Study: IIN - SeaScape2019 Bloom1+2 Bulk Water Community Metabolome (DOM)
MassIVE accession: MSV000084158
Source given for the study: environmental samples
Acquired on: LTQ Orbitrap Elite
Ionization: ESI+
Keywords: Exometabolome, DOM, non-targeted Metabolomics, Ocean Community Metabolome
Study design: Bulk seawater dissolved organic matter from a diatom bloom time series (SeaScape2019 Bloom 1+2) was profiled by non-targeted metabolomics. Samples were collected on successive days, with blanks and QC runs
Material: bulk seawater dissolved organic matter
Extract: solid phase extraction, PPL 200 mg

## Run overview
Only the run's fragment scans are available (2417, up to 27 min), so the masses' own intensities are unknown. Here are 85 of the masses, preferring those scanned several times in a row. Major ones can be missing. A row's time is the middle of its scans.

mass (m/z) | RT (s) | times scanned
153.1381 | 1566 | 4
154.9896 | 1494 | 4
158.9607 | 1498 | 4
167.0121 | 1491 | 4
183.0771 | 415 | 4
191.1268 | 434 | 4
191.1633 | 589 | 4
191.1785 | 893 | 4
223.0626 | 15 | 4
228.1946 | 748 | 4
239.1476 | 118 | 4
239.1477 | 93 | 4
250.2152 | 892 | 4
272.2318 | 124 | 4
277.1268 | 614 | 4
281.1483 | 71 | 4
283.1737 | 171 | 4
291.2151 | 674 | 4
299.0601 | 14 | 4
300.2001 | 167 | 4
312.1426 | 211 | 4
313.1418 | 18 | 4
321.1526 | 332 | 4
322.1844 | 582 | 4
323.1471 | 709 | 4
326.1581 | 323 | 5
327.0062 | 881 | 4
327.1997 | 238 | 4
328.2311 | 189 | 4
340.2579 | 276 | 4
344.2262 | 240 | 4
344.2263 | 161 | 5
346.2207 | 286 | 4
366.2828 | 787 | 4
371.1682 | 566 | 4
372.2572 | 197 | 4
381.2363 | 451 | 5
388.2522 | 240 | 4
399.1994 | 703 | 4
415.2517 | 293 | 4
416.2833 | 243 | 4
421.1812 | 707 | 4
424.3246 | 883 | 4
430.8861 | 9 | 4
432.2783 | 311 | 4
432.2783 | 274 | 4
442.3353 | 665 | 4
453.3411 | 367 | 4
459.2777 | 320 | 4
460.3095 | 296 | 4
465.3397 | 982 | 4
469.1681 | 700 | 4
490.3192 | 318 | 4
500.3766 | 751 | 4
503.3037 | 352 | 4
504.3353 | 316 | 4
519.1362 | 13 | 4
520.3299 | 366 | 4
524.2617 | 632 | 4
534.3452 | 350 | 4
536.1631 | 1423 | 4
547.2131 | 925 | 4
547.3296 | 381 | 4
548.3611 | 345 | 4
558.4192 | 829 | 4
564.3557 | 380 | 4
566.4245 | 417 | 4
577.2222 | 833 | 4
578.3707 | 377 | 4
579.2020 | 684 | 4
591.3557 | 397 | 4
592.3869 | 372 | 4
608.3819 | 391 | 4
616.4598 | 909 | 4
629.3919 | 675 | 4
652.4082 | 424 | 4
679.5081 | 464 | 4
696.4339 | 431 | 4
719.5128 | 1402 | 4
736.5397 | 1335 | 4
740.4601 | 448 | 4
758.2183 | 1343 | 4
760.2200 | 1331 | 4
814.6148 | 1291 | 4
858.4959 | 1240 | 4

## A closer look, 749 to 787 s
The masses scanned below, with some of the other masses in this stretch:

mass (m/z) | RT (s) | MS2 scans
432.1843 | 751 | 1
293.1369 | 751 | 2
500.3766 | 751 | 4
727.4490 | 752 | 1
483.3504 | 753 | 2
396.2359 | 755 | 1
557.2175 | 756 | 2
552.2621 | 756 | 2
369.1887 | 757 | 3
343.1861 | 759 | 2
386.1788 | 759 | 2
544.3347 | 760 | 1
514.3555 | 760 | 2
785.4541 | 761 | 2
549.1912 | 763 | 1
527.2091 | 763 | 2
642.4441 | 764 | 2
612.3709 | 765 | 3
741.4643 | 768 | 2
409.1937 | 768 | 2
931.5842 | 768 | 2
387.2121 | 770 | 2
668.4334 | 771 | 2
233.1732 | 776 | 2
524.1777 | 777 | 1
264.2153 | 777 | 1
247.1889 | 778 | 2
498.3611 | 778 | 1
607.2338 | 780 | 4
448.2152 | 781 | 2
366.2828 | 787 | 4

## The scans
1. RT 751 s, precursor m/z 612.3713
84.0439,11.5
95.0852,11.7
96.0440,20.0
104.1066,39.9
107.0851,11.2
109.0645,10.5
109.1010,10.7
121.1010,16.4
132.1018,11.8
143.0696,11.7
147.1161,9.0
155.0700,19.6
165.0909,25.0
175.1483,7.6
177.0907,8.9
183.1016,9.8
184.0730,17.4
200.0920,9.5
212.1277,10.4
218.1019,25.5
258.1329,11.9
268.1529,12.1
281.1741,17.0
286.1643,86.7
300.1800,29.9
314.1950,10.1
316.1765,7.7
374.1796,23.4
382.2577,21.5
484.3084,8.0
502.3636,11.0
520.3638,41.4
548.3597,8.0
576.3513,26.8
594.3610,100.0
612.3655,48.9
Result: Tentative composition C32H54NO10+. (p = 0.86).
Assigned peaks: 84.0439 C4H6NO+; 95.0852 C7H11+; 96.0440 C5H6NO+; 104.1066 C5H14NO+; 107.0851 C8H11+; 109.0645 C7H9O+; 109.1010 C8H13+; 121.1010 C9H13+; 132.1018 C6H14NO2+; 143.0696 C7H11O3+; 147.1161 C11H15+; 155.0700 C8H11O3+; 165.0909 C10H13O2+; 175.1483 C13H19+; 177.0907 C11H13O2+; 183.1016 C10H15O3+; 200.0920 C9H14NO4+; 212.1277 C11H18NO3+; 218.1019 C9H16NO5+; 258.1329 C12H20NO5+; 268.1529 C14H22NO4+; 281.1741 C16H25O4+; 286.1643 C14H24NO5+; 300.1800 C15H26NO5+; 314.1950 C16H28NO5+; 374.1796 C17H28NO8+; 382.2577 C21H36NO5+; 502.3636 C31H50O5+•; 576.3513 C32H50NO8+; 594.3610 C32H52NO9+; 612.3655 C32H54NO10+ (precursor)

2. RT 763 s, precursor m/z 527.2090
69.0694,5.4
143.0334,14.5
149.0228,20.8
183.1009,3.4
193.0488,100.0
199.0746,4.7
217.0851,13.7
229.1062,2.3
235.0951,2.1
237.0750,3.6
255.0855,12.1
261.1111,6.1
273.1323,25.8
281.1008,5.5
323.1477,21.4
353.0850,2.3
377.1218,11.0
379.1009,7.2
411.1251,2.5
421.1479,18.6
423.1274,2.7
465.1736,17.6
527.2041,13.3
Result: Tentative composition C25H35O12+. (p = 0.69).
Assigned peaks: 69.0694 C5H9+; 143.0334 C6H7O4+; 149.0228 C8H5O3+; 193.0488 C10H9O4+; 199.0746 C13H11O2+; 217.0851 C13H13O3+; 255.0855 C12H15O6+; 261.1111 C15H17O4+; 273.1323 C13H21O6+; 281.1008 C14H17O6+; 323.1477 C17H23O6+; 377.1218 C19H21O8+; 379.1009 C18H19O9+; 421.1479 C21H25O9+; 465.1736 C23H29O10+; 527.2041 C25H35O12+ (precursor)

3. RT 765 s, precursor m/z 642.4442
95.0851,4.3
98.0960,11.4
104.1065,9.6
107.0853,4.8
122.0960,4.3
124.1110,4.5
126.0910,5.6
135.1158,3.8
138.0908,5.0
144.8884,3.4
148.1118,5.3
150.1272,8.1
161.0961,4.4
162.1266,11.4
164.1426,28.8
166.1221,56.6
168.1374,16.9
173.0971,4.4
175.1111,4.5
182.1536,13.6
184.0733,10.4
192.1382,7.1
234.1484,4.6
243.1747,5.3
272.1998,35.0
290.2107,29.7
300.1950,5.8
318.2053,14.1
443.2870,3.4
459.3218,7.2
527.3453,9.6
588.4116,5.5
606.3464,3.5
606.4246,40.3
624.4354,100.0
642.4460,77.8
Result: Tentative composition C37H60N3O6+. (p = 0.80).
Assigned peaks: 95.0851 C7H11+; 98.0960 C6H12N+; 104.1065 C5H14NO+; 107.0853 C8H11+; 122.0960 C8H12N+; 124.1110 C8H14N+; 126.0910 C7H12NO+; 138.0908 C8H12NO+; 148.1118 C10H14N+; 150.1272 C10H16N+; 161.0961 C11H13O+; 162.1266 C11H16N+; 164.1426 C11H18N+; 166.1221 C10H16NO+; 168.1374 C10H18NO+; 175.1111 C12H15O+; 182.1536 C11H20NO+; 192.1382 C12H18NO+; 234.1484 C14H20NO2+; 272.1998 C18H26NO+; 290.2107 C18H28NO2+; 300.1950 C19H26NO2+; 318.2053 C19H28NO3+; 527.3453 C31H47N2O5+; 606.4246 C37H56N3O4+; 624.4354 C37H58N3O5+; 642.4460 C37H60N3O6+ (precursor)

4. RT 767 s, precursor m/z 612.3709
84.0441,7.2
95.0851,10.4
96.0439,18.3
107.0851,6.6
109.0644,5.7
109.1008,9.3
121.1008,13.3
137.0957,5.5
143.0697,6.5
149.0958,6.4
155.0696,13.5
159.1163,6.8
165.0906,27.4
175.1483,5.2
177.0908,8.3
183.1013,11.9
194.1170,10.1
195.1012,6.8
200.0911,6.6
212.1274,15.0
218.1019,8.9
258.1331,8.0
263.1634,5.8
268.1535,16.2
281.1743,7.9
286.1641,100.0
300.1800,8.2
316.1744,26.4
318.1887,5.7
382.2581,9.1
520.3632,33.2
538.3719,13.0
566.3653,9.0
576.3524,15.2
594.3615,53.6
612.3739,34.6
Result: Tentative composition C32H54NO10+. (p = 0.86).
Assigned peaks: 84.0441 C4H6NO+; 95.0851 C7H11+; 96.0439 C5H6NO+; 107.0851 C8H11+; 109.0644 C7H9O+; 109.1008 C8H13+; 121.1008 C9H13+; 137.0957 C9H13O+; 143.0697 C7H11O3+; 149.0958 C10H13O+; 155.0696 C8H11O3+; 159.1163 C12H15+; 165.0906 C10H13O2+; 175.1483 C13H19+; 177.0908 C11H13O2+; 183.1013 C10H15O3+; 194.1170 C11H16NO2+; 195.1012 C11H15O3+; 200.0911 C9H14NO4+; 212.1274 C11H18NO3+; 218.1019 C9H16NO5+; 258.1331 C12H20NO5+; 263.1634 C16H23O3+; 268.1535 C14H22NO4+; 281.1743 C16H25O4+; 286.1641 C14H24NO5+; 300.1800 C15H26NO5+; 316.1744 C15H26NO6+; 382.2581 C21H36NO5+; 538.3719 C30H52NO7+; 566.3653 C31H52NO8+; 576.3524 C32H50NO8+; 594.3615 C32H52NO9+; 612.3739 C32H54NO10+ (precursor)

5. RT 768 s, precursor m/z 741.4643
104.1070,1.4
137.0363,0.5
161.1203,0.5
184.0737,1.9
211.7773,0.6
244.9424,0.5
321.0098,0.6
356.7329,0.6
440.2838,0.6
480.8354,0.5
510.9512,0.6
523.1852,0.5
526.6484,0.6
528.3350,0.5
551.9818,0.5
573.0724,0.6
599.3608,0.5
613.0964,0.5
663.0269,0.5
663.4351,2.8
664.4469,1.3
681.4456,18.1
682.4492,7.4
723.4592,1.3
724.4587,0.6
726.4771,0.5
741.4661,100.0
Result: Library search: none. No formula scored well. Precursor loses C2H4O2 to 681.4456. Fragments with one fitting formula: 104.1070 C5H14NO+.

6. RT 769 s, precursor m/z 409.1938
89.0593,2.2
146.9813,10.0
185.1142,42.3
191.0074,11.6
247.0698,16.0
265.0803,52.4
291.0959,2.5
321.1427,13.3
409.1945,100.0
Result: [M+Na]+ of C16H35O8P; best candidate, uncertain: bis[2-(2-butoxyethoxy)ethyl] hydrogen phosphate, CCCCOCCOCCOP(=O)(O)OCCOCCOCCCC. (p = 0.69). Likely class: Organic phosphoric acids and derivatives.
Assigned peaks: 89.0593 C4H9O2+; 146.9813 C2H5NaO4P+; 185.1142 C8H18NaO3+; 191.0074 C4H9NaO5P+; 247.0698 C8H17NaO5P+; 265.0803 C8H19NaO6P+; 291.0959 C10H21NaO6P+; 321.1427 C12H27NaO6P+; 409.1945 C16H35NaO8P+ (precursor)
Candidates for C16H35O8P [M+Na]+, with the chance of each: bis[2-(2-butoxyethoxy)ethyl] hydrogen phosphate, CCCCOCCOCCOP(=O)(O)OCCOCCOCCCC 0.69; other 0.31

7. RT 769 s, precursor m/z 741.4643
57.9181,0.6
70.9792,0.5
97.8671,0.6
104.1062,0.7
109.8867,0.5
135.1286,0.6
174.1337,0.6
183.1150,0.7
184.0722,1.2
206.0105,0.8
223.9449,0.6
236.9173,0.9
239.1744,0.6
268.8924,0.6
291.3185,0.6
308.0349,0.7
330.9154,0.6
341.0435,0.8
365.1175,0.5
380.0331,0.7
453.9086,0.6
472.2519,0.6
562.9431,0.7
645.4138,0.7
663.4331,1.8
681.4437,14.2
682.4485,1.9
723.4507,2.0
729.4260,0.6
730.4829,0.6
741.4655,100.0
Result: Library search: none. Candidate ion formulas, none certain: C40H66N2NaO9+, score 0.35. Precursor loses C2H4O2 to 681.4437.

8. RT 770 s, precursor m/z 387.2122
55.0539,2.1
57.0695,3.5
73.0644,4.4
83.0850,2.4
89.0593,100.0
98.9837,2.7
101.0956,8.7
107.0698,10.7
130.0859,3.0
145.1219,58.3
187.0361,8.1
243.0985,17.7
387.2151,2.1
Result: Elutes with scan 6, and the two masses fit one molecule, C16H35O8P, as [M+Na]+ there and [M+H]+ here. [M+H]+ of C16H35O8P; best candidate, uncertain: bis[2-(2-butoxyethoxy)ethyl] hydrogen phosphate, CCCCOCCOCCOP(=O)(O)OCCOCCOCCCC. (p = 0.69). Likely class: Organic phosphoric acids and derivatives.
Assigned peaks: 73.0644 C4H9O+; 89.0593 C4H9O2+; 101.0956 C6H13O+; 107.0698 C4H11O3+; 145.1219 C8H17O2+; 187.0361 C4H12O6P+; 243.0985 C8H20O6P+; 387.2151 C16H36O8P+ (precursor)
Candidates for C16H35O8P [M+H]+, with the chance of each: bis[2-(2-butoxyethoxy)ethyl] hydrogen phosphate, CCCCOCCOCCOP(=O)(O)OCCOCCOCCCC 0.69; other 0.31

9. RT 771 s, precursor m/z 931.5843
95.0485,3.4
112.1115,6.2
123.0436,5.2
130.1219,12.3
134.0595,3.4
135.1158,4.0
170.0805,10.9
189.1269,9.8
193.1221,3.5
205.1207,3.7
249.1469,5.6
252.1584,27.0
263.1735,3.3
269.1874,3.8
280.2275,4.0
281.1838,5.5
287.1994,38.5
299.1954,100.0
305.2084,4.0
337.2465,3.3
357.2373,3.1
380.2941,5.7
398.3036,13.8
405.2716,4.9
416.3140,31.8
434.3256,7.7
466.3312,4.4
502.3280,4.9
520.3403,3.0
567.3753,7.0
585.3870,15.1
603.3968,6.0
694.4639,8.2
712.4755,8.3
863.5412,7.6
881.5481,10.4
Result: Tentative composition C51H83N2O13+. (p = 0.53).
Assigned peaks: 112.1115 C7H14N+; 123.0436 C7H7O2+; 130.1219 C7H16NO+; 135.1158 C10H15+; 170.0805 C8H12NO3+; 189.1269 C13H17O+; 249.1469 C15H21O3+; 252.1584 C14H22NO3+; 287.1994 C19H27O2+; 299.1954 C15H27N2O4+; 380.2941 C26H38NO+; 398.3036 C26H40NO2+; 416.3140 C26H42NO3+; 434.3256 C26H44NO4+; 466.3312 C30H44NO3+; 585.3870 C34H53N2O6+; 603.3968 C34H55N2O7+; 694.4639 C42H64NO7+; 712.4755 C42H66NO8+; 881.5481 C50H77N2O11+

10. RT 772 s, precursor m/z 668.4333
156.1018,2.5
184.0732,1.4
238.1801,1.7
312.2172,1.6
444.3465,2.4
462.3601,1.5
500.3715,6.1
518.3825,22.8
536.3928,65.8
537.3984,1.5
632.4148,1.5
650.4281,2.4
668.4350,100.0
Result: Tentative composition C36H62NO10+. This spectrum alone may not be enough to confirm it. (p = 0.53).
Assigned peaks: 500.3715 C31H50NO4+; 518.3825 C31H52NO5+; 536.3928 C31H54NO6+; 668.4350 C36H62NO10+ (precursor)

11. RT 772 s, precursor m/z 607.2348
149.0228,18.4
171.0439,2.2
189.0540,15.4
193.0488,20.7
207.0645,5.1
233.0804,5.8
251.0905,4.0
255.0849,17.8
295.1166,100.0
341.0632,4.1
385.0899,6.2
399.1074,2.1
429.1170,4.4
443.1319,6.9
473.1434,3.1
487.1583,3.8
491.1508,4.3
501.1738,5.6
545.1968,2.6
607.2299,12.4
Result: Tentative composition C28H40NaO13+. A better scan would help confirm this. (p = 0.61).
Assigned peaks: 149.0228 C8H5O3+; 189.0540 C11H9O3+; 193.0488 C10H9O4+; 207.0645 C11H11O4+; 233.0804 C13H13O4+; 255.0849 C12H15O6+; 295.1166 C15H19O6+; 491.1508 C22H28NaO11+; 501.1738 C26H29O10+; 607.2299 C28H40NaO13+ (precursor)

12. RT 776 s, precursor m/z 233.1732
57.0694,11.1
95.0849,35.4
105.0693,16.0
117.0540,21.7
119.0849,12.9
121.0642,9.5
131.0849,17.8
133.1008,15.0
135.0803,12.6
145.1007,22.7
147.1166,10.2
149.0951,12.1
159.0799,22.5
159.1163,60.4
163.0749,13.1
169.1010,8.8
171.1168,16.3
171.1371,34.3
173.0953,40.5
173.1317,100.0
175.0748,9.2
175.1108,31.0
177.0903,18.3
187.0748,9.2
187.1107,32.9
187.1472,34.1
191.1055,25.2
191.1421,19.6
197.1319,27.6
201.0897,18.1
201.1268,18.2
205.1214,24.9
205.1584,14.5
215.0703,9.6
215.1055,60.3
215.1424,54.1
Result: The ion is C12H25O4+. A better scan would help confirm this.

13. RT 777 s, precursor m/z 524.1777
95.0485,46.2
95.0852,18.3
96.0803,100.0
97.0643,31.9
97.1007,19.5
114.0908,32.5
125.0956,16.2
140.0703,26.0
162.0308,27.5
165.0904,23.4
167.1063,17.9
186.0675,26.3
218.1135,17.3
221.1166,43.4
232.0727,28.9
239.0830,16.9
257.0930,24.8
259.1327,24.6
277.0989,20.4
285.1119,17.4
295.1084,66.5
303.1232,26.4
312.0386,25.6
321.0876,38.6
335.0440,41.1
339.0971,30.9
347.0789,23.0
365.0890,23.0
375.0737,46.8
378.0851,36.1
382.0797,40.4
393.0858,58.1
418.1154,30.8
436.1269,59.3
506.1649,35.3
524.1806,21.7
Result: C23H23FN9O5+ fits the precursor's mass; [M+H]+ of C23H22FN9O5. Structure not assigned.
Assigned peaks: 95.0485 C6H7O+; 95.0852 C7H11+; 96.0803 C6H10N+; 97.0643 C6H9O+; 97.1007 C7H13+; 114.0908 C6H12NO+; 125.0956 C8H13O+; 162.0308 C4H5FN3O3+; 165.0904 C10H13O2+; 186.0675 C7H9FN3O2+; 347.0789 C16H8FN8O+; 365.0890 C16H10FN8O2+; 375.0737 C17H8FN8O2+; 378.0851 C16H9FN9O2+; 436.1269 C19H15FN9O3+; 524.1806 C23H23FN9O5+ (precursor)

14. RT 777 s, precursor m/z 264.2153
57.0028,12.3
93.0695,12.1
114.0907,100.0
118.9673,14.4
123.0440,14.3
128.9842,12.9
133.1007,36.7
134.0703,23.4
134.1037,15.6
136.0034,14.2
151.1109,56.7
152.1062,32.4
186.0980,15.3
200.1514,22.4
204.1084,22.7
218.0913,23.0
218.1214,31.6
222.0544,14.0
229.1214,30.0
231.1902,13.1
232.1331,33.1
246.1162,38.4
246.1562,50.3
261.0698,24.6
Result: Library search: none. No formula scored well.

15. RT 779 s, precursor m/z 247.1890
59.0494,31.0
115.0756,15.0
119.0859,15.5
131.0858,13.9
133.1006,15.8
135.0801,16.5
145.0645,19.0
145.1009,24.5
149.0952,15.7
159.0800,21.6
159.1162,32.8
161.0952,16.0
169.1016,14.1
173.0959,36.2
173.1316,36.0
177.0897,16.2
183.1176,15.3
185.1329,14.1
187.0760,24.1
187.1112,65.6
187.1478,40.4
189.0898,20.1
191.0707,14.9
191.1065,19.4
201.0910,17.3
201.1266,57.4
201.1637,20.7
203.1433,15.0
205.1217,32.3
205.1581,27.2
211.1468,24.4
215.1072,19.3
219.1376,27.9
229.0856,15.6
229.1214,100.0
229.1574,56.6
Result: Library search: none. No formula scored well. Fragments with one fitting formula: 59.0494 C3H7O+.

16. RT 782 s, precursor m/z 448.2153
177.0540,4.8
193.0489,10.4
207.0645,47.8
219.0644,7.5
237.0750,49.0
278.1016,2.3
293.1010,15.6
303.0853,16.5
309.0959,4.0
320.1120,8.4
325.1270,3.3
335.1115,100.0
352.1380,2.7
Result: Tentative composition C20H34NO10+. (p = 0.53).
Assigned peaks: 177.0540 C10H9O3+; 193.0489 C10H9O4+; 207.0645 C11H11O4+; 219.0644 C12H11O4+; 237.0750 C12H13O5+; 335.1115 C17H19O7+

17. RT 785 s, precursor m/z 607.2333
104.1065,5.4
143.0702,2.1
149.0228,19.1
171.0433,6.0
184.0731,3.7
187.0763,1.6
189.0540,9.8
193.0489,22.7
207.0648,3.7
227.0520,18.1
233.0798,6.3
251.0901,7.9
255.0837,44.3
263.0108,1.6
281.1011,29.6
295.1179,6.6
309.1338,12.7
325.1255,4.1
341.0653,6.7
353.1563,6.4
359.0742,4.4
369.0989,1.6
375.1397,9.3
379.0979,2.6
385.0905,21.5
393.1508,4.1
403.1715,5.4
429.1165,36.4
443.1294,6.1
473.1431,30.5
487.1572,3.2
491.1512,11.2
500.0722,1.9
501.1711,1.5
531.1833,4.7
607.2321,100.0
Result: Ion C28H40NaO13+, likely [M+Na]+ of C28H40O13; structure open. A better scan would help confirm this. (p = 0.75).
Assigned peaks: 143.0702 C7H11O3+; 149.0228 C8H5O3+; 171.0433 C11H7O2+; 189.0540 C11H9O3+; 193.0489 C10H9O4+; 207.0648 C11H11O4+; 227.0520 C8H12NaO6+; 233.0798 C13H13O4+; 251.0901 C13H15O5+; 255.0837 C10H16NaO6+; 281.1011 C14H17O6+; 325.1255 C14H22NaO7+; 353.1563 C16H26NaO7+; 375.1397 C18H24NaO7+; 379.0979 C16H20NaO9+; 393.1508 C18H26NaO8+; 403.1715 C20H28NaO7+; 443.1294 C21H24NaO9+; 491.1512 C22H28NaO11+; 607.2321 C28H40NaO13+ (precursor)

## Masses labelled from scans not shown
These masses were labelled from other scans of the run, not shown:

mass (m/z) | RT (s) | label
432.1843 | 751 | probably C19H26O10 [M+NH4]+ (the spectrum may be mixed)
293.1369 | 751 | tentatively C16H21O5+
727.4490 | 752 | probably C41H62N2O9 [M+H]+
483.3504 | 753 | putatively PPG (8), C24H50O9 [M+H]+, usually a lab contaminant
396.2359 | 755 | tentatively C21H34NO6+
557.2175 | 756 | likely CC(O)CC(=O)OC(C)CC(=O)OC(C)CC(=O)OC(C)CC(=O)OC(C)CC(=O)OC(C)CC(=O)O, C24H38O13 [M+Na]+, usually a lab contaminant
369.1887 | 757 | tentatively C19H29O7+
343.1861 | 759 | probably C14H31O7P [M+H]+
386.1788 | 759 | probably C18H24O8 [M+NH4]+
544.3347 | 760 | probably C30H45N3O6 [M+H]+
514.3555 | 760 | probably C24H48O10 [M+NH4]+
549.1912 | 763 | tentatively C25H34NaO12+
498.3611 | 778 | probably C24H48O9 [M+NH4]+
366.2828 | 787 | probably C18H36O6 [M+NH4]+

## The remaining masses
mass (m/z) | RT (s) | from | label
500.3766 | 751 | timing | probably [M+NH4]+ of the molecule that gives 483.3504 (putatively PPG (8)), usually a lab contaminant
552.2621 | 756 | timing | probably [M+NH4]+ of the molecule that gives 557.2175 (C24H38O13), usually a lab contaminant
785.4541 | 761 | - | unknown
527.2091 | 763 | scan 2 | tentatively C25H35O12+
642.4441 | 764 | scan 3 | tentatively C37H60N3O6+
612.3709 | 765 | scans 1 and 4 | tentatively C32H54NO10+
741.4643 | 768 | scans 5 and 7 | unknown
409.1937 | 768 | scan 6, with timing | probably [M+Na]+ of the molecule that gives 387.2121 (C16H35O8P), usually a lab contaminant
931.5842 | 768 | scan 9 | tentatively C51H83N2O13+
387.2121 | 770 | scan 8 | tentatively bis[2-(2-butoxyethoxy)ethyl] hydrogen phosphate, C16H35O8P [M+H]+, usually a lab contaminant
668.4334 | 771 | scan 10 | tentatively C36H62NO10+
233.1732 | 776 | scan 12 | probably C12H25O4+
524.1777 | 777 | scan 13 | probably C23H22FN9O5 [M+H]+
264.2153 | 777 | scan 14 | unknown
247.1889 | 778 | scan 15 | unknown
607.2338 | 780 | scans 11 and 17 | probably C28H40O13 [M+Na]+
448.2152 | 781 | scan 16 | tentatively C20H34NO10+

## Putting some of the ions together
- At 753 s, 2 masses probably come from one molecule, putatively PPG (8) (C24H50O9), usually a lab contaminant: 483.3504 [M+H]+ and 500.3766 [M+NH4]+.
- At 756 s, 2 masses probably come from one molecule, likely CC(O)CC(=O)OC(C)CC(=O)OC(C)CC(=O)OC(C)CC(=O)OC(C)CC(=O)OC(C)CC(=O)O (C24H38O13), usually a lab contaminant: 557.2175 [M+Na]+ and 552.2621 [M+NH4]+.
- At 770 s, 2 masses probably come from one molecule, tentatively bis[2-(2-butoxyethoxy)ethyl] hydrogen phosphate (C16H35O8P), usually a lab contaminant: 387.2121 [M+H]+ and 409.1937 [M+Na]+.